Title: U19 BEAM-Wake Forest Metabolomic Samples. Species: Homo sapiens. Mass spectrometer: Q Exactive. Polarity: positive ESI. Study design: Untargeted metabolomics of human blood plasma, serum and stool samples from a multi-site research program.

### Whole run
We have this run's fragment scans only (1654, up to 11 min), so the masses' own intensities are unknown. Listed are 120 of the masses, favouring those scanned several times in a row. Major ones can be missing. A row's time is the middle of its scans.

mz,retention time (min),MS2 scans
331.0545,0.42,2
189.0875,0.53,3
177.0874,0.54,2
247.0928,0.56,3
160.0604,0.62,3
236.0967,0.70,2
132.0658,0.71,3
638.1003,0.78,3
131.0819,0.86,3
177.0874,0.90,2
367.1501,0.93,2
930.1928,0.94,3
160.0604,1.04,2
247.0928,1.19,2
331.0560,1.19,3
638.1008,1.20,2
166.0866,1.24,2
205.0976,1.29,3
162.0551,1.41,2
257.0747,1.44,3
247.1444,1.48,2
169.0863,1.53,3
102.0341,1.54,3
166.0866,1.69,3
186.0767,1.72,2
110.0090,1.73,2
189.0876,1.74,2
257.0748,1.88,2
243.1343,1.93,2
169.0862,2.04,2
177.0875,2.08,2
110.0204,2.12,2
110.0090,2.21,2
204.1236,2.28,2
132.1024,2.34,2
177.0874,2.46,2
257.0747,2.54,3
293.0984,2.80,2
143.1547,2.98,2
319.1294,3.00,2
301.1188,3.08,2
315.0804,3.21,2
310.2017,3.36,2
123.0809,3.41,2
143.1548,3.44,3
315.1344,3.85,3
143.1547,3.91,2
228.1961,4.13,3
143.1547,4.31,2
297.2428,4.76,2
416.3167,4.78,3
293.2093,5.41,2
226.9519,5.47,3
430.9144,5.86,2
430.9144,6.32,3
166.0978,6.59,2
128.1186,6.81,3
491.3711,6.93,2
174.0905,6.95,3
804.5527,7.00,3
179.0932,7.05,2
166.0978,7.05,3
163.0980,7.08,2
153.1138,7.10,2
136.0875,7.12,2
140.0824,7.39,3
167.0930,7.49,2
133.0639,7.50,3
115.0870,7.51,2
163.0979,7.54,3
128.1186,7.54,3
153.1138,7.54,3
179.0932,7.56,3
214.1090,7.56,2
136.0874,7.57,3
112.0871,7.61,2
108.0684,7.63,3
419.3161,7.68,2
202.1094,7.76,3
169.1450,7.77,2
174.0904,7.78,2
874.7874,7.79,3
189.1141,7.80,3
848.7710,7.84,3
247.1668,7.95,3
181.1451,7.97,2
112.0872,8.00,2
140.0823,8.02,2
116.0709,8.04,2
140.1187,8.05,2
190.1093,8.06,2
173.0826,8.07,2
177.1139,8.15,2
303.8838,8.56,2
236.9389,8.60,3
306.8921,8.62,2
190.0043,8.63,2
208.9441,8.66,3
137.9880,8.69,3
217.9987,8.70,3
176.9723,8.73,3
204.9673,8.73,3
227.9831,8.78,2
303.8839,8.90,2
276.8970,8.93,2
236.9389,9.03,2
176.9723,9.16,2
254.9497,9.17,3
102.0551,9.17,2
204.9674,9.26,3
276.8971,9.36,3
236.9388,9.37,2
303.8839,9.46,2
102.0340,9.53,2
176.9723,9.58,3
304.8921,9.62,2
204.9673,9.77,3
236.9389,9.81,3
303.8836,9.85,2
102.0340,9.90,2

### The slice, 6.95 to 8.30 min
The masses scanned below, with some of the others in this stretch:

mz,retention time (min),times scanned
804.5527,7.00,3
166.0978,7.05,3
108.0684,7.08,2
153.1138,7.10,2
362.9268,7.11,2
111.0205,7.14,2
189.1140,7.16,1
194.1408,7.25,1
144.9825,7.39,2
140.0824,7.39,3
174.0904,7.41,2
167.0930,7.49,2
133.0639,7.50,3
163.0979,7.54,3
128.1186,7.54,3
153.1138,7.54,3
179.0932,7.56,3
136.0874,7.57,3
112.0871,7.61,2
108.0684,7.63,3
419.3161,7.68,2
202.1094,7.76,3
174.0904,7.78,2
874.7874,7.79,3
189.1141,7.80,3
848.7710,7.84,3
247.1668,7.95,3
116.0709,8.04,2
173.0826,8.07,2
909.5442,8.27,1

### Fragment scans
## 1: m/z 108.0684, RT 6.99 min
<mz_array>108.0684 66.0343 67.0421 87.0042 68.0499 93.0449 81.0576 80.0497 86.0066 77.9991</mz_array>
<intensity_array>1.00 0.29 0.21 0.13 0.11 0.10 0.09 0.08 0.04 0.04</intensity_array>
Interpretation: Losses from the precursor: HCN to 81.0576. Fragments with one fitting formula: 93.0449 C5H5N2+, 80.0497 C5H6N+, 68.0499 C4H6N+, 66.0343 C4H4N+.

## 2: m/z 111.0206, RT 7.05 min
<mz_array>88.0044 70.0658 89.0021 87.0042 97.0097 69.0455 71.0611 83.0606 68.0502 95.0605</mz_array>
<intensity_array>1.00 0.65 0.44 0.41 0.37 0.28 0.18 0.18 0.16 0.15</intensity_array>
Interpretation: No confident match or formula.

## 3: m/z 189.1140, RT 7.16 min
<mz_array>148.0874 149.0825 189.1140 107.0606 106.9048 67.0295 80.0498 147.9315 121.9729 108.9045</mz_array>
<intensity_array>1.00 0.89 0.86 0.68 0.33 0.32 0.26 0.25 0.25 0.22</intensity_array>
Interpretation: Ion formula probably C10H13N4+. Confidence 0.69.
Fragment ions:
  189.1140 C10H13N4+ precursor
  149.0825 C7H9N4+
  148.0874 C8H10N3+
  107.0606 C6H7N2+
  80.0498 C5H6N+
  67.0295 C3H3N2+

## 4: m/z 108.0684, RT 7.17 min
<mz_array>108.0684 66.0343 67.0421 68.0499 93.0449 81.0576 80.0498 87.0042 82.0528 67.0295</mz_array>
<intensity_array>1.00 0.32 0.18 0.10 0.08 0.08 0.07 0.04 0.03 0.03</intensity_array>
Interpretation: Losses from the precursor: HCN to 81.0576. Fragments with one fitting formula: 93.0449 C5H5N2+, 80.0498 C5H6N+, 68.0499 C4H6N+, 67.0295 C3H3N2+, 66.0343 C4H4N+.

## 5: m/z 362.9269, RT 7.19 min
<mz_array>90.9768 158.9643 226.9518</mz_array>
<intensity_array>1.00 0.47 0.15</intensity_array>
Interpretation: Reads as salt cluster ion. Confidence 0.94.

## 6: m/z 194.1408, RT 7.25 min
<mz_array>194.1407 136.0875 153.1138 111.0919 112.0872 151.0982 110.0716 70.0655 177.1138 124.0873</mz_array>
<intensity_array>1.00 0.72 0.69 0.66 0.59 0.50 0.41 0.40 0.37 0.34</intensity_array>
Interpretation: Ion formula C9H16N5+; adduct and structure open. Confidence 0.99.
Fragment ions:
  194.1407 C9H16N5+ precursor
  153.1138 C7H13N4+
  151.0982 C7H11N4+
  136.0875 C7H10N3+
  124.0873 C6H10N3+
  112.0872 C5H10N3+
  111.0919 C6H11N2+
  110.0716 C5H8N3+
  70.0655 C4H8N+

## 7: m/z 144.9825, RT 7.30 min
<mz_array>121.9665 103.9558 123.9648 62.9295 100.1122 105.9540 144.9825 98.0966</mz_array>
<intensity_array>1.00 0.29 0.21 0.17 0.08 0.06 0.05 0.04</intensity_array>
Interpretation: Reads as inorganic or metal-containing ion. Confidence 0.80.

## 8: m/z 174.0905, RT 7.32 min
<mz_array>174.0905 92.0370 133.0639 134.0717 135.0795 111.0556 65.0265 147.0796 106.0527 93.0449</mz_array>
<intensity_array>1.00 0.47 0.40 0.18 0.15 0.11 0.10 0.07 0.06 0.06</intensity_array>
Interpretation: Losses from the precursor: HCN to 147.0796. Fragments with one fitting formula: 134.0717 C7H8N3+.

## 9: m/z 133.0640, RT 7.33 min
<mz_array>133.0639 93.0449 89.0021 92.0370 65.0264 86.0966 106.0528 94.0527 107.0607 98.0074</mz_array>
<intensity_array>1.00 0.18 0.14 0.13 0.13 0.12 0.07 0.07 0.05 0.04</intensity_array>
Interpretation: Losses from the precursor: HCN to 106.0528. Fragments with one fitting formula: 93.0449 C5H5N2+, 86.0966 C5H12N+.

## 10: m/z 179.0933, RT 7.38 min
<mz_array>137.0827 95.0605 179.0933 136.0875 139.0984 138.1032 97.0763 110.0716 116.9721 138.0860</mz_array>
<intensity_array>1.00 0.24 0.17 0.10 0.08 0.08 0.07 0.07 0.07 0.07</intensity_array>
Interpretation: C8H11N4O+; most likely C8H10N4O as [M+H]+. No structure assigned. Confidence 0.84.
Fragment ions:
  179.0933 C8H11N4O+ precursor
  137.0827 C6H9N4+
  136.0875 C7H10N3+
  110.0716 C5H8N3+
  97.0763 C5H9N2+
  95.0605 C5H7N2+

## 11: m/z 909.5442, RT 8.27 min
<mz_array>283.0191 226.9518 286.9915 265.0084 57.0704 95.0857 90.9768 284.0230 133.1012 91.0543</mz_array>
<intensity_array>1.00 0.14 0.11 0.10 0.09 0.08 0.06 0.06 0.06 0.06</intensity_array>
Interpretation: Ion formula probably C47H83NaO13P+. A better scan would help confirm this. Confidence 0.73.
Fragment ions:
  283.0191 C6H13NaO9P+
  265.0084 C6H11NaO8P+
  133.1012 C10H13+
  95.0857 C7H11+
  91.0543 C7H7+
  57.0704 C4H9+

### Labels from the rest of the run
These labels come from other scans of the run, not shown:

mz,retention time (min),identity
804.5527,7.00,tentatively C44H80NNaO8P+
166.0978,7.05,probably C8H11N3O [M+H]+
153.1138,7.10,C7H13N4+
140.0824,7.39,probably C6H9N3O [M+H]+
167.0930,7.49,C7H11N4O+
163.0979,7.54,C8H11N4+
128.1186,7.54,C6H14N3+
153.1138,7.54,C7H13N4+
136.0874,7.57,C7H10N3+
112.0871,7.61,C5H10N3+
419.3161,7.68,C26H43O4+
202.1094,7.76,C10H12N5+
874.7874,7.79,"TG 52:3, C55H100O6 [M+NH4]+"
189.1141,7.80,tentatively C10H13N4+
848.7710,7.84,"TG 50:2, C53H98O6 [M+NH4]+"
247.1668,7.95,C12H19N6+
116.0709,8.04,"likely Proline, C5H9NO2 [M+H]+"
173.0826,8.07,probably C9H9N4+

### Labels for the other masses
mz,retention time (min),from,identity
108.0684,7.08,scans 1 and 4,no label
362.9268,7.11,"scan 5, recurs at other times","probably a salt cluster ion (perhaps background, or a peak's tail)"
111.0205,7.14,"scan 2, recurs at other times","no label (perhaps background, or a peak's tail)"
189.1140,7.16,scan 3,tentatively C10H13N4+
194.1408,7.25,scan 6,C9H16N5+
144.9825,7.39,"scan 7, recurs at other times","probably an inorganic or metal-containing ion (perhaps background, or a peak's tail)"
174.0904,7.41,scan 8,no label
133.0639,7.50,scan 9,no label
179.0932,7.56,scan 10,probably C8H10N4O [M+H]+
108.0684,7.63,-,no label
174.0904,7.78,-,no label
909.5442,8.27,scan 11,tentatively C47H83NaO13P+